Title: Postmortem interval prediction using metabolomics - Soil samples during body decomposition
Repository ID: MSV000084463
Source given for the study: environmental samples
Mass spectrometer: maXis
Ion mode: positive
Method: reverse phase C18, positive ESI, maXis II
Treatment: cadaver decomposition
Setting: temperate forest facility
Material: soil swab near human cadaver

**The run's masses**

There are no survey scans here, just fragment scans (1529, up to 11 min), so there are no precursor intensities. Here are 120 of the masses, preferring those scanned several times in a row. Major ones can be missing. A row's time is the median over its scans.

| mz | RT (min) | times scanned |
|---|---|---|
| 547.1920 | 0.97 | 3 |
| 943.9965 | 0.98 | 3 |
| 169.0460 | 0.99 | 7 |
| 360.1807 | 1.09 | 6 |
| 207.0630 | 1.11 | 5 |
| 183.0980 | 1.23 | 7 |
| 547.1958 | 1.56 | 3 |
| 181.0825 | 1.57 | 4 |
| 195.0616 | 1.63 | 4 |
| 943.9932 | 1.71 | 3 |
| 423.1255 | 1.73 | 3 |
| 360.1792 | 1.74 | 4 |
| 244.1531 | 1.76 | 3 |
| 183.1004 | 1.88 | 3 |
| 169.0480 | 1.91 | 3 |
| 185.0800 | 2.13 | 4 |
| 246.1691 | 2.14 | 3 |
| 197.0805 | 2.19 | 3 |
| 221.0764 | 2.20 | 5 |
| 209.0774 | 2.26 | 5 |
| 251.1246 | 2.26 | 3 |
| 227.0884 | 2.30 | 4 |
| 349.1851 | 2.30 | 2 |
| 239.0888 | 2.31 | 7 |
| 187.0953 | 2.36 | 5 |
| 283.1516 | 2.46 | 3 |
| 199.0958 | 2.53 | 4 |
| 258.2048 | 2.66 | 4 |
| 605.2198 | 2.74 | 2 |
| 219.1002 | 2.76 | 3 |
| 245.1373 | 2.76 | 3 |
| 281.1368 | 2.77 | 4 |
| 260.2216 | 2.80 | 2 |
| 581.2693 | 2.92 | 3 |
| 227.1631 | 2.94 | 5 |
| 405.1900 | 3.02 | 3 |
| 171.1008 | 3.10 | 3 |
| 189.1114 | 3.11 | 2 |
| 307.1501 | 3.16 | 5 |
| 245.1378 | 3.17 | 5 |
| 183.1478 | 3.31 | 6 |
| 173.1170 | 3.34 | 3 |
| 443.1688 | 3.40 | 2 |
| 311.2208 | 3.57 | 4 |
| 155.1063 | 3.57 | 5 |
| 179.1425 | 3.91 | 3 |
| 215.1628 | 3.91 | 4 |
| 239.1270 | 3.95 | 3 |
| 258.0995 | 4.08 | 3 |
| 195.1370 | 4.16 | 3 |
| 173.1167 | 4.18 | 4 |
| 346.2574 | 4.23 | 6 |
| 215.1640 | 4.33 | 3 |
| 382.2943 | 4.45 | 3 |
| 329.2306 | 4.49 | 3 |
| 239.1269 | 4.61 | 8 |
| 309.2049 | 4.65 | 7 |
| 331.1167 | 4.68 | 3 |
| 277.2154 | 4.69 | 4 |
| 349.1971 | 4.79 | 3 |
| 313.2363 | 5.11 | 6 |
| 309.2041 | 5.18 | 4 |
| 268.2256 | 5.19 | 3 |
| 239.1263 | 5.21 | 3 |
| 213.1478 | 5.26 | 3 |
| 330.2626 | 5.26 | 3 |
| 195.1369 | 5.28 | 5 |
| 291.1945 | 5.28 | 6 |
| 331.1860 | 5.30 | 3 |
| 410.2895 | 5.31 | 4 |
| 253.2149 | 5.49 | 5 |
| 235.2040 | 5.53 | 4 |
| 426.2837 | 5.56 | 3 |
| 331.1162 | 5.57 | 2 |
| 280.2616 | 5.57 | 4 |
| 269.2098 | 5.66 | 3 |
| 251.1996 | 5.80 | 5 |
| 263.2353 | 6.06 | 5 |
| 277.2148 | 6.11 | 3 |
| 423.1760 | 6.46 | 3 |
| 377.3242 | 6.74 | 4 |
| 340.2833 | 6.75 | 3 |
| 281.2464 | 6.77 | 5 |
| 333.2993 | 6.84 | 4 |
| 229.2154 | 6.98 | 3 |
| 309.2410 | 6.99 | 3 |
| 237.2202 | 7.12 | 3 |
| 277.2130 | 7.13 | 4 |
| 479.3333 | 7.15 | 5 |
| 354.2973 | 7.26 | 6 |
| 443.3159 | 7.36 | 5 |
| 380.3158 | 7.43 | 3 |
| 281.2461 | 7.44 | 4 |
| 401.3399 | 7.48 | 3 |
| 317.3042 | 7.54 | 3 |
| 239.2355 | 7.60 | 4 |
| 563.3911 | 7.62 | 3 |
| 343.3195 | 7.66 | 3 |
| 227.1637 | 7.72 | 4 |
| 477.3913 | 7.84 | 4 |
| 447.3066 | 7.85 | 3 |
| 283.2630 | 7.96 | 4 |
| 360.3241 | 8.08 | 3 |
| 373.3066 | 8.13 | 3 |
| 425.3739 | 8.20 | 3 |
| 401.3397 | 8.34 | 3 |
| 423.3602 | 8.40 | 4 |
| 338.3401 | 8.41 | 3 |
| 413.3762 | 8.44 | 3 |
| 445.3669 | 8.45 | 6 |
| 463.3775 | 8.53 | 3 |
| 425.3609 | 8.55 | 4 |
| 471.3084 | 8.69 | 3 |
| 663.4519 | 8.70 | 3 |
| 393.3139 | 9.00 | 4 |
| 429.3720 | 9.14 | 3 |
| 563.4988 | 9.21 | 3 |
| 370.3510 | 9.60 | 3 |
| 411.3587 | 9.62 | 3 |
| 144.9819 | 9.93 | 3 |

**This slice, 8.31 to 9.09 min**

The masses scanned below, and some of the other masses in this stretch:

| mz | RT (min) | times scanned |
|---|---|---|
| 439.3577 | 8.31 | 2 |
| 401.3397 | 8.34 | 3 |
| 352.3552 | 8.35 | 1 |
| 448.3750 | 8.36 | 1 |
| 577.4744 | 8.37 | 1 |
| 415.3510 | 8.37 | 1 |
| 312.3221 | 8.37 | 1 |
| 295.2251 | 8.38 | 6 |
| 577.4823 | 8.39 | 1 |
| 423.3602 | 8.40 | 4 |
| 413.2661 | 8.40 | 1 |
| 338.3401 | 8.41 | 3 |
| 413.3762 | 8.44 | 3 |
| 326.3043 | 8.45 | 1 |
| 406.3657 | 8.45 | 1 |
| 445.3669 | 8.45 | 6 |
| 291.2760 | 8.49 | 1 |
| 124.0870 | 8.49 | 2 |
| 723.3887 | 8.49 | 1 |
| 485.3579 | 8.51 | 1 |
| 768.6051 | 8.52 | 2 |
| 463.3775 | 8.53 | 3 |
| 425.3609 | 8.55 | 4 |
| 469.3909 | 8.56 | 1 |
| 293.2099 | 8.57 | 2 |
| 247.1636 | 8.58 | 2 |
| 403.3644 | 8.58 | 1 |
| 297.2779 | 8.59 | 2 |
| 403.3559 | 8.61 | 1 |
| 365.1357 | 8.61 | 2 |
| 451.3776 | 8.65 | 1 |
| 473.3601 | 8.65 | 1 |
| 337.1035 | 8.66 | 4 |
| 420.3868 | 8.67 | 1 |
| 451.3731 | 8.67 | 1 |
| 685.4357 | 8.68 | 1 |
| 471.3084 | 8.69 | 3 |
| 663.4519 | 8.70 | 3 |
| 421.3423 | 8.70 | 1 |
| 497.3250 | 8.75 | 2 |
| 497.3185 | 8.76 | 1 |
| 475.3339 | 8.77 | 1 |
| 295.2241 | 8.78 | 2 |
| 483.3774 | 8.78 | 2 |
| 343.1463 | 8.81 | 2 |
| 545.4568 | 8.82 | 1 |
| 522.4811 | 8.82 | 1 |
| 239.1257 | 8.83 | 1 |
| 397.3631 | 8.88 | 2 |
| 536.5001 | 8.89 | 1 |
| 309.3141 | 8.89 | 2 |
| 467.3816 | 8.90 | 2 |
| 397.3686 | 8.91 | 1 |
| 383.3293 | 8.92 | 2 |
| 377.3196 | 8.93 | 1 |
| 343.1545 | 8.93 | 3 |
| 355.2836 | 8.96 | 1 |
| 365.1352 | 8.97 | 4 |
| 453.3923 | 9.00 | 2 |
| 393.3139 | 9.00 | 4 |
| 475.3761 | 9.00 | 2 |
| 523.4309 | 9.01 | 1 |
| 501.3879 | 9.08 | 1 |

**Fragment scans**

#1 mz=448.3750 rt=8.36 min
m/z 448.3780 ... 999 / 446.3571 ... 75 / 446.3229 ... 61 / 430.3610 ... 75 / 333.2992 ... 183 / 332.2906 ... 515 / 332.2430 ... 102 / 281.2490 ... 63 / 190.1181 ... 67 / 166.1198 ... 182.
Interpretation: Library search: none. Tentative formulas, best first: C23H50N3O5+, score 0.10.

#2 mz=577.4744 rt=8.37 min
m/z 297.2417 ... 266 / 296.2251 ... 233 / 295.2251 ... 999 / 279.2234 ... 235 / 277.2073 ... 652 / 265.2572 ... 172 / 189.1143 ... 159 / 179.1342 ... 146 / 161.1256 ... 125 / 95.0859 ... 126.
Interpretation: Ion formula probably C36H65O5+. This scan alone may not settle the call. Much of the strong signal is not assigned to this ion.

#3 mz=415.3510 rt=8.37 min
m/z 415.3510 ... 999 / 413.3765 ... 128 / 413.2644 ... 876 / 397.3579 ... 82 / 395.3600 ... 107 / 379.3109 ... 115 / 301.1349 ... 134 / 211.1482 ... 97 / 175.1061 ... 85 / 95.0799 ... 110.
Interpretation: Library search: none. No formula scored well.

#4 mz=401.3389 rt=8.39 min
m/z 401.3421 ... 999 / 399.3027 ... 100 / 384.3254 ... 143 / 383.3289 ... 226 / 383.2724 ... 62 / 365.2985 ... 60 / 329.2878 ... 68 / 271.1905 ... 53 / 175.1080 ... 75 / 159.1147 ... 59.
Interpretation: Ion formula probably C27H45O2+.

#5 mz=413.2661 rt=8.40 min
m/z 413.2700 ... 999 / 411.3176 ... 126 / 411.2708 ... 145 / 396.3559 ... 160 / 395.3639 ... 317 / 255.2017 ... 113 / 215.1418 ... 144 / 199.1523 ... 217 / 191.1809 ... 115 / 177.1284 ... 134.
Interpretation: Ion formula probably C24H38NaO4+. This scan alone may not settle the call.

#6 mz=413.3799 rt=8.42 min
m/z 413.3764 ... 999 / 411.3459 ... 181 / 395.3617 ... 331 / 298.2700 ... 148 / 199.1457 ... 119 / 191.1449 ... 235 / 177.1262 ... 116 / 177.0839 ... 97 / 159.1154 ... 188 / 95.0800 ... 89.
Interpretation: Ion formula C29H49O+; adduct and structure open. This scan alone may not settle the call.

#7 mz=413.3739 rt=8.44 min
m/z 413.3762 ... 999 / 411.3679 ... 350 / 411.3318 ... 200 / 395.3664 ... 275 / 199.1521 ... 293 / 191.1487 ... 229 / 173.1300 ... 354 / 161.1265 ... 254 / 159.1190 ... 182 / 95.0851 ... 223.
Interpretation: Ion formula probably C29H49O+. This scan alone may not settle the call. Much of the strong signal is not assigned to this ion.

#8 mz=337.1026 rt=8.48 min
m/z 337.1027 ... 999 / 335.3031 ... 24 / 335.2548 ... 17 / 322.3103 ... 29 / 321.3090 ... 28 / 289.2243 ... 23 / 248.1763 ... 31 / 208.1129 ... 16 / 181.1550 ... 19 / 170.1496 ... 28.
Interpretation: Ion formula probably C18H18NaO5+. Another ion of the same compound would help confirm this.

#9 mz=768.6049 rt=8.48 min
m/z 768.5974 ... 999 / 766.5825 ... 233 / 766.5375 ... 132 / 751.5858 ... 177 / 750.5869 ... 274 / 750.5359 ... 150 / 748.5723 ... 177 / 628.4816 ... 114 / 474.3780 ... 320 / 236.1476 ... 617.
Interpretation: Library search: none. No formula scored well. Mass differences fit NH3 to 751.5858.

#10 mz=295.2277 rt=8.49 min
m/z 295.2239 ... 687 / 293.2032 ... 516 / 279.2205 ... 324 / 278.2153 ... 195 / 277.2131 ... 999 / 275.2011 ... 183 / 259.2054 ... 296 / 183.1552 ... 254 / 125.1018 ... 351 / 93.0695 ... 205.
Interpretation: Ion formula probably C18H31O3+. Much of the strong signal is not assigned to this ion.

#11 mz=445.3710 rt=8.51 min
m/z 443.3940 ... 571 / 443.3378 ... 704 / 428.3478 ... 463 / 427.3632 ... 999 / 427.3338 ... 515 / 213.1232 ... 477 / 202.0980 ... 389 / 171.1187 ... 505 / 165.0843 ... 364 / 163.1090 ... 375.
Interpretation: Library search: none. No formula scored well. Mass differences fit NH3 to 428.3478, H2O to 427.3632.

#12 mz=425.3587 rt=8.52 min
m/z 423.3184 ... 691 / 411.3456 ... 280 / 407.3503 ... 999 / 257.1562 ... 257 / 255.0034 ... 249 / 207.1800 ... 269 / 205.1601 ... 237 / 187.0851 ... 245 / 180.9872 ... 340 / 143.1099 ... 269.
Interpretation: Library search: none. No formula scored well. Mass differences fit H2O to 407.3503.

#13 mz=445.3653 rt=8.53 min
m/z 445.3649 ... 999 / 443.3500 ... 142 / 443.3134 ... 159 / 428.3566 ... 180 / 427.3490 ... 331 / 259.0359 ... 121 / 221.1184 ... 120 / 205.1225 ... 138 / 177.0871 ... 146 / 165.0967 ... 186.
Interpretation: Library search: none. No formula scored well.

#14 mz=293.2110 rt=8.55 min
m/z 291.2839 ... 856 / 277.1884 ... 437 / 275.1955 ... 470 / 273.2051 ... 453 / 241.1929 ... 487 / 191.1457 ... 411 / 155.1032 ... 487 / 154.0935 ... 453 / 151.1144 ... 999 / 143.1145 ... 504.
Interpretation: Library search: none. No formula scored well. Mass differences fit HF to 273.2051.

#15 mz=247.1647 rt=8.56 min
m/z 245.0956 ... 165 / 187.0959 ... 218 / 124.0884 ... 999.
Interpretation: Ion formula C12H19N6+; adduct and structure open. This scan alone may not settle the call.
Peaks:
  m/z 124.0884 C6H10N3+
  m/z 187.0959 C10H11N4+ (C2H8N2 lost)

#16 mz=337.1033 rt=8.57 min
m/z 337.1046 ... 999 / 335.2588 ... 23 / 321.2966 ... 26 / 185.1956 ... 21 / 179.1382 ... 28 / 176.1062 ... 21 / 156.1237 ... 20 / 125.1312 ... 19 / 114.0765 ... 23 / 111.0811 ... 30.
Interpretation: Ion formula probably C18H18NaO5+. Another ion of the same compound would help confirm this.

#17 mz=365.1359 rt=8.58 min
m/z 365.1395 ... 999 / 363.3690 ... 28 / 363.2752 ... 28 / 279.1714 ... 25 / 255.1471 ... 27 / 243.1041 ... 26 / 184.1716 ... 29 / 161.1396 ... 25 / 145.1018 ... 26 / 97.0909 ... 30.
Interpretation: Ion formula probably C20H22NaO5+. Another ion of the same compound would help confirm this.

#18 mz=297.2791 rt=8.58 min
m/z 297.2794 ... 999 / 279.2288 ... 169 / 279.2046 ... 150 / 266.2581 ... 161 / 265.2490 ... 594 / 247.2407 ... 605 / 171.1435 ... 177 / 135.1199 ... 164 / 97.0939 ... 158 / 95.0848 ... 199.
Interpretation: Ion C19H37O2+, likely [M+H]+ of C19H36O2; structure open.

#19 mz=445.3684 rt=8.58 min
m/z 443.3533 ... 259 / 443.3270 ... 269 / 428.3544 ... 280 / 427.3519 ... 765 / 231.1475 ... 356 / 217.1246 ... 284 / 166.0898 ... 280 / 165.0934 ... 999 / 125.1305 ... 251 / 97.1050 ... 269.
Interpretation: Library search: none. No formula scored well. By mass alone: 125.1305 C9H17+.

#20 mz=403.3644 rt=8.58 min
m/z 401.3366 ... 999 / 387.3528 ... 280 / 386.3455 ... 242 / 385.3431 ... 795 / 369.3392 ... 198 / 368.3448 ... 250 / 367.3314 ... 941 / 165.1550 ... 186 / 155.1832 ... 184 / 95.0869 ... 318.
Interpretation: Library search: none. No formula scored well. By mass alone: 95.0869 C7H11+.

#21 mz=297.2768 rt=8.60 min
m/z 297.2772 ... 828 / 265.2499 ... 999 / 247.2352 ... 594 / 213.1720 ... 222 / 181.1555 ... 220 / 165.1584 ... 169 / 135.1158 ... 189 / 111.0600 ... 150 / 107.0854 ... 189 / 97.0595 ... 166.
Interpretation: Ion formula probably C19H37O2+. Much of the strong signal is not assigned to this ion.

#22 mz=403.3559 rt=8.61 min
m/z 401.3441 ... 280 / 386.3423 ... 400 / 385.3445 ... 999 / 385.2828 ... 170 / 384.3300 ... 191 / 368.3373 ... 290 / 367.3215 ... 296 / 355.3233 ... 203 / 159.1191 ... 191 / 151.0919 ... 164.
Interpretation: Ion formula probably C27H47O2+. Much of the strong signal is not assigned to this ion.

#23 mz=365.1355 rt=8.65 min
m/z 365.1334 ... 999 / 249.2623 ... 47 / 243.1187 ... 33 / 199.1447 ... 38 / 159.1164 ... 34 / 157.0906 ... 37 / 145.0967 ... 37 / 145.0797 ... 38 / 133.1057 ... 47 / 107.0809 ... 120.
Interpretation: Ion formula C20H22NaO5+; adduct and structure open. Another ion of the same compound would help confirm this.

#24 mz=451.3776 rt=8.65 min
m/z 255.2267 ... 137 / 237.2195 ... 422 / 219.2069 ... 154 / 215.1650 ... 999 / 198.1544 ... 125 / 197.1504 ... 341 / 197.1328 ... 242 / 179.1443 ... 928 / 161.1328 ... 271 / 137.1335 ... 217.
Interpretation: Ion formula probably C28H51O4+.
Peaks:
  m/z 137.1335 C10H17+
  m/z 161.1328 C12H17+
  m/z 179.1443 C12H19O+
  m/z 197.1328 C15H17+
  m/z 215.1650 C12H23O3+
  m/z 237.2195 C16H29O+

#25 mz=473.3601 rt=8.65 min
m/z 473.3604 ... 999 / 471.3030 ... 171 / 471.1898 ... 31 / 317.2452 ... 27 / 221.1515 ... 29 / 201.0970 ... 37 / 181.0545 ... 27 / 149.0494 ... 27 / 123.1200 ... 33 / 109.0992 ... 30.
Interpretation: Ion formula probably C28H50NaO4+. Another ion of the same compound would help confirm this.

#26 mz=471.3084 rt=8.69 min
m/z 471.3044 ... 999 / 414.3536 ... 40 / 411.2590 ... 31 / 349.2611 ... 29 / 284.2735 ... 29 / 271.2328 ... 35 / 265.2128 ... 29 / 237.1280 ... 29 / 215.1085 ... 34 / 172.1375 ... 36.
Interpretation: Ion formula C27H44NaO5+; adduct and structure open. Another ion of the same compound would help confirm this.

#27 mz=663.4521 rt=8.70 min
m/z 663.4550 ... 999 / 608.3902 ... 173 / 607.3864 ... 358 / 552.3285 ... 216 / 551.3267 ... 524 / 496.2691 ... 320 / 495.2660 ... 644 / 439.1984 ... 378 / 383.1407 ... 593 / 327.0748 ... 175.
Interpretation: Tentative: Tris(2,4-di-tert-butylphenyl)phosphate (C42H63O4P, [M+H]+), CC(C)(C)c1ccc(OP(=O)(Oc2ccc(C(C)(C)C)cc2C(C)(C)C)Oc2ccc(C(C)(C)C)cc2C(C)(C)C)c(C(C)(C)C)c1, or a close isomer. (Organic acids and derivatives > Organic phosphoric acids and derivatives).
Peaks:
  m/z 327.0748 C18H16O4P+
  m/z 383.1407 C22H24O4P+
  m/z 495.2660 C30H40O4P+
  m/z 551.3267 C34H48O4P+
  m/z 607.3864 C38H56O4P+ (C4H8 lost)
  m/z 663.4550 C42H64O4P+ precursor

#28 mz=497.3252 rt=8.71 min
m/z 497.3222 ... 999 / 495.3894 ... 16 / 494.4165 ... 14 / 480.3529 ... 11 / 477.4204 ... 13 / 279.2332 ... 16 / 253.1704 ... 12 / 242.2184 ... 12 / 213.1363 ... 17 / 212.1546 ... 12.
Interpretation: Ion formula probably C29H46NaO5+. Another ion of the same compound would help confirm this.

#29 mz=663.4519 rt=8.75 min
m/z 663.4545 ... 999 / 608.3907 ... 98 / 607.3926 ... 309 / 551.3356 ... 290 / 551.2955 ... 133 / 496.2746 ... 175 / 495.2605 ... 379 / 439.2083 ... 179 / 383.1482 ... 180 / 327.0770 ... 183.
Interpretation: Tentatively Tris(2,4-di-tert-butylphenyl)phosphate, CC(C)(C)c1ccc(OP(=O)(Oc2ccc(C(C)(C)C)cc2C(C)(C)C)Oc2ccc(C(C)(C)C)cc2C(C)(C)C)c(C(C)(C)C)c1 (C42H63O4P, [M+H]+). Class: Organic phosphoric acids and derivatives.
Peaks:
  m/z 439.2083 C26H32O4P+
  m/z 495.2605 C30H40O4P+
  m/z 607.3926 C38H56O4P+ (C4H8 lost)
  m/z 663.4545 C42H64O4P+ precursor
Possible structures for C42H63O4P [M+H]+ (probability):
  Tris(2,4-di-tert-butylphenyl)phosphate, CC(C)(C)c1ccc(OP(=O)(Oc2ccc(C(C)(C)C)cc2C(C)(C)C)Oc2ccc(C(C)(C)C)cc2C(C)(C)C)c(C(C)(C)C)c1 0.59
  tris(2,6-ditert-butylphenyl) phosphate, CC(C)(C)c1cccc(C(C)(C)C)c1OP(=O)(Oc1c(C(C)(C)C)cccc1C(C)(C)C)Oc1c(C(C)(C)C)cccc1C(C)(C)C 0.08
  tris(2,5-ditert-butylphenyl) phosphate, CC(C)(C)c1ccc(C(C)(C)C)c(OP(=O)(Oc2cc(C(C)(C)C)ccc2C(C)(C)C)Oc2cc(C(C)(C)C)ccc2C(C)(C)C)c1 0.03
  something else 0.30

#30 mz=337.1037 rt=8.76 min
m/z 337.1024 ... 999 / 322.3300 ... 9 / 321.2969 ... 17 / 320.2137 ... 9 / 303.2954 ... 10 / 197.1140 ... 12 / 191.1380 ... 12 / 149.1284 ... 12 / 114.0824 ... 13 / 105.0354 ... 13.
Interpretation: Ion formula C18H18NaO5+; adduct and structure open. Another ion of the same compound would help confirm this.

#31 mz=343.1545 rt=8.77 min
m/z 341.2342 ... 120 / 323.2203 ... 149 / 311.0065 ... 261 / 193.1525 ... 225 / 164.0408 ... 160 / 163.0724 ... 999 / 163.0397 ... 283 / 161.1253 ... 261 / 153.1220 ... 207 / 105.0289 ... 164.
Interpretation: Ion formula C20H23O5+; adduct and structure open. This scan alone may not settle the call. Much of the strong signal is not assigned to this ion.

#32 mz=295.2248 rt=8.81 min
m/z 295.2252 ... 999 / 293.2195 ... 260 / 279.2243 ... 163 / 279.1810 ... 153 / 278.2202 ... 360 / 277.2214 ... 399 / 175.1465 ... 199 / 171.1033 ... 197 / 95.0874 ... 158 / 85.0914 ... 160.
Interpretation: Ion formula C18H31O3+; adduct and structure open. This scan alone may not settle the call. Much of the strong signal is not assigned to this ion.

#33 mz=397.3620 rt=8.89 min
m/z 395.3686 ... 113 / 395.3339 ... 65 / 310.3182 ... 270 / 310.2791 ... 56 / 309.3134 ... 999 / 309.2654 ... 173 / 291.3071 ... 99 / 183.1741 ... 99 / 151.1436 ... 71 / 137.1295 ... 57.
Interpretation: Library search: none. Tentative formulas, best first: C25H49O3+, score 0.10.

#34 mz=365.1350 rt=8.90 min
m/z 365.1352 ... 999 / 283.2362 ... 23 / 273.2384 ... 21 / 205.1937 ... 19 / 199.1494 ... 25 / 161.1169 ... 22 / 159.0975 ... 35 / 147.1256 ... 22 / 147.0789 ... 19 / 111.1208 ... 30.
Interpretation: Ion formula probably C20H22NaO5+. Another ion of the same compound would help confirm this.

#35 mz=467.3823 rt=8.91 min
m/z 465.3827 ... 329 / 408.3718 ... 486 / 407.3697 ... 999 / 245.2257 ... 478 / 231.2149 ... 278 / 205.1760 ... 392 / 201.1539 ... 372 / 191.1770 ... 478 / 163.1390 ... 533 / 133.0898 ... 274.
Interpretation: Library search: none. No formula scored well.

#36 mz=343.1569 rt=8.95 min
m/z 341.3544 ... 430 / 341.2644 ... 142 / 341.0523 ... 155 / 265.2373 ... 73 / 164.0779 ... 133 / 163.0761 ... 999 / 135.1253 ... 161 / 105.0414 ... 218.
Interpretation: Ion formula probably C20H23O5+. This scan alone may not settle the call.

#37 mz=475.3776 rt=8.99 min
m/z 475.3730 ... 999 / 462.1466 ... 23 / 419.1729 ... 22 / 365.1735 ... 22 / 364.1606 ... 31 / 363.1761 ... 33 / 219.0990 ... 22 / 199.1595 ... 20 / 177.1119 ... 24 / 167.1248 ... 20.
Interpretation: Ion formula probably C28H52NaO4+. Another ion of the same compound would help confirm this.

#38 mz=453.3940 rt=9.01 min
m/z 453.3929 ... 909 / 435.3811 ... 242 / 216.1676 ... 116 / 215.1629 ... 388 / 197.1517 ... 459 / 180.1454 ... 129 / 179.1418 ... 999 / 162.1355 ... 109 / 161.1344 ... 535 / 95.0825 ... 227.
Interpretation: Ion formula probably C28H53O4+.
Peaks:
  m/z 179.1418 C12H19O+
  m/z 197.1517 C12H21O2+
  m/z 215.1629 C12H23O3+
  m/z 435.3811 C28H51O3+ (H2O lost)
  m/z 453.3929 C28H53O4+ precursor

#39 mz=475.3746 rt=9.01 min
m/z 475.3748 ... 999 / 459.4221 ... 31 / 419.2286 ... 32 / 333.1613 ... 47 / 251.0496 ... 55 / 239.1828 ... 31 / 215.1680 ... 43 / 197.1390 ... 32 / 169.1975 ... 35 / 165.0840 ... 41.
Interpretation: Ion formula probably C28H52NaO4+. Another ion of the same compound would help confirm this.

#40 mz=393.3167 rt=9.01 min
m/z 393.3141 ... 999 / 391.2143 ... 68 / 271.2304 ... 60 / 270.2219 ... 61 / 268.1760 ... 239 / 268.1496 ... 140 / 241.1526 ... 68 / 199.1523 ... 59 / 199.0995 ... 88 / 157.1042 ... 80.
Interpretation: Ion formula probably C28H41O+. This scan alone may not settle the call.

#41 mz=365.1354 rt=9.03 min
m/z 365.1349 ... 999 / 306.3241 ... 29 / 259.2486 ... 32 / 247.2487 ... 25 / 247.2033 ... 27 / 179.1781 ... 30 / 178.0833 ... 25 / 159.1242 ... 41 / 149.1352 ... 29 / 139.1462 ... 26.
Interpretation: Ion formula probably C20H22NaO5+. Another ion of the same compound would help confirm this.

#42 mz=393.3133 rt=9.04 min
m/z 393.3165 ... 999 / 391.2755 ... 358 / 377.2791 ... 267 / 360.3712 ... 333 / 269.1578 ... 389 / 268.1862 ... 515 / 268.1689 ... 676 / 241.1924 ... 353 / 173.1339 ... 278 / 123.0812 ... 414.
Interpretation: Ion formula probably C28H41O+. This scan alone may not settle the call. Much of the strong signal is not assigned to this ion.

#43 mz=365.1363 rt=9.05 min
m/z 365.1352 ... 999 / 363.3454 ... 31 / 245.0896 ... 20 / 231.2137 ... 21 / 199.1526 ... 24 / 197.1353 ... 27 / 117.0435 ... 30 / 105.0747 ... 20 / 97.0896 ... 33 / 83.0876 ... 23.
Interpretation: Ion formula probably C20H22NaO5+. Another ion of the same compound would help confirm this.

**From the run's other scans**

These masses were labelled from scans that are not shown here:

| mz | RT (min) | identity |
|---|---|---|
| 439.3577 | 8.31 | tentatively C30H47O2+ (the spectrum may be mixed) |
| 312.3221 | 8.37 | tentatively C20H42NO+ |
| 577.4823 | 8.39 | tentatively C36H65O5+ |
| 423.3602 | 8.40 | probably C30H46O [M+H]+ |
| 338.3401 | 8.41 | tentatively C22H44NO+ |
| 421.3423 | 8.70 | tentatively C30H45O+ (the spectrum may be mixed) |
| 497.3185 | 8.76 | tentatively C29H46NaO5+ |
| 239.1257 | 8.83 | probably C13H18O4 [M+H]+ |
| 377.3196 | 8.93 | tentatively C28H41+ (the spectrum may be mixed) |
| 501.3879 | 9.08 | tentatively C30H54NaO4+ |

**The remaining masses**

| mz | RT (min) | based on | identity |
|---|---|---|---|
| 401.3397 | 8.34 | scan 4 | tentatively C27H45O2+ |
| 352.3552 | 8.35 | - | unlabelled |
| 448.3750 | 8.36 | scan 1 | unlabelled |
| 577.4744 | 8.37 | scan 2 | tentatively C36H65O5+ (the spectrum may be mixed) |
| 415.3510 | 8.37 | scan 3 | unlabelled |
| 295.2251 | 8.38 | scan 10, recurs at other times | tentatively C18H31O3+ (the spectrum may be mixed) (perhaps background, or a peak's tail) |
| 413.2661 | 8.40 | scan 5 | tentatively C24H38NaO4+ |
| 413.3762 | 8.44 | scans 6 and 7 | probably C29H49O+ |
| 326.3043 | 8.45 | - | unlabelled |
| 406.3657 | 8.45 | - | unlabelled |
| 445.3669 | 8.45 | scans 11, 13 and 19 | unlabelled |
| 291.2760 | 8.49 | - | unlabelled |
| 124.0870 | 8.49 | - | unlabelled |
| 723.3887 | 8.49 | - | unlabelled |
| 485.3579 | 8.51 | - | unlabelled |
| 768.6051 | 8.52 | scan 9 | unlabelled |
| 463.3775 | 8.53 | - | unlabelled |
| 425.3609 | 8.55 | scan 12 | unlabelled |
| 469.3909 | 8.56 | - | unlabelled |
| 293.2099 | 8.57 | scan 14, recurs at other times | unlabelled (perhaps background, or a peak's tail) |
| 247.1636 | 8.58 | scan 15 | probably C12H19N6+ |
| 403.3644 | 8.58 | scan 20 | unlabelled |
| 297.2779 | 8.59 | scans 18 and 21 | probably C19H36O2 [M+H]+ |
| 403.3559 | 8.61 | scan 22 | tentatively C27H47O2+ (the spectrum may be mixed) |
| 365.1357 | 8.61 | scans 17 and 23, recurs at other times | tentatively C20H22NaO5+ (perhaps background, or a peak's tail) |
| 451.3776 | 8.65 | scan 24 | tentatively C28H51O4+ |
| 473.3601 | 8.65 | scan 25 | tentatively C28H50NaO4+ |
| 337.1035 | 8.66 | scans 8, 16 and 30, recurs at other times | tentatively C18H18NaO5+ (perhaps background, or a peak's tail) |
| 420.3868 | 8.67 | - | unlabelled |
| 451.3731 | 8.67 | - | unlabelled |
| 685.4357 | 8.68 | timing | probably [M+Na]+ of the molecule that gives 663.4519 (tentatively Tris(2,4-di-tert-butylphenyl)phosphate or an isomer), usually a lab contaminant |
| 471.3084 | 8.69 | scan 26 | probably C27H44NaO5+ |
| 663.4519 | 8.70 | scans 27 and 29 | tentatively Tris(2,4-di-tert-butylphenyl)phosphate or an isomer, C42H63O4P [M+H]+, usually a lab contaminant |
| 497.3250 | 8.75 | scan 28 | tentatively C29H46NaO5+ |
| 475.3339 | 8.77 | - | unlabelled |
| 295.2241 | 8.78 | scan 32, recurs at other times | probably C18H31O3+ (the spectrum may be mixed) (perhaps background, or a peak's tail) |
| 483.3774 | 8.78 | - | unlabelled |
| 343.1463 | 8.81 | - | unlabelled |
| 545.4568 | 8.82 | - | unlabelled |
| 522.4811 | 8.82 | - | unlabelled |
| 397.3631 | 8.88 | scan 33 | unlabelled |
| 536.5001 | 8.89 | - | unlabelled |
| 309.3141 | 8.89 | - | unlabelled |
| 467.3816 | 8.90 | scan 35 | unlabelled |
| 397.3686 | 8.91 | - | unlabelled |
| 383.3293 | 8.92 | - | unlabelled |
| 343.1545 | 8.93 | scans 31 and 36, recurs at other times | probably C20H23O5+ (the spectrum may be mixed) (perhaps background, or a peak's tail) |
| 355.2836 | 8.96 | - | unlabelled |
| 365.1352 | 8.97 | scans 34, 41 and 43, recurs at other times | tentatively C20H22NaO5+ (perhaps background, or a peak's tail) |
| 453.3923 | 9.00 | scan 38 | tentatively C28H53O4+ |
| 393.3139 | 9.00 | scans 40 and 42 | tentatively C28H41O+ |
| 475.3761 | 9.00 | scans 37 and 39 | tentatively C28H52NaO4+ |
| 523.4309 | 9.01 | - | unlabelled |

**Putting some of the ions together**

- At 8.70 min, 2 masses probably come from one molecule, tentatively Tris(2,4-di-tert-butylphenyl)phosphate or an isomer (C42H63O4P), usually a lab contaminant: 663.4519 [M+H]+ and 685.4357 [M+Na]+.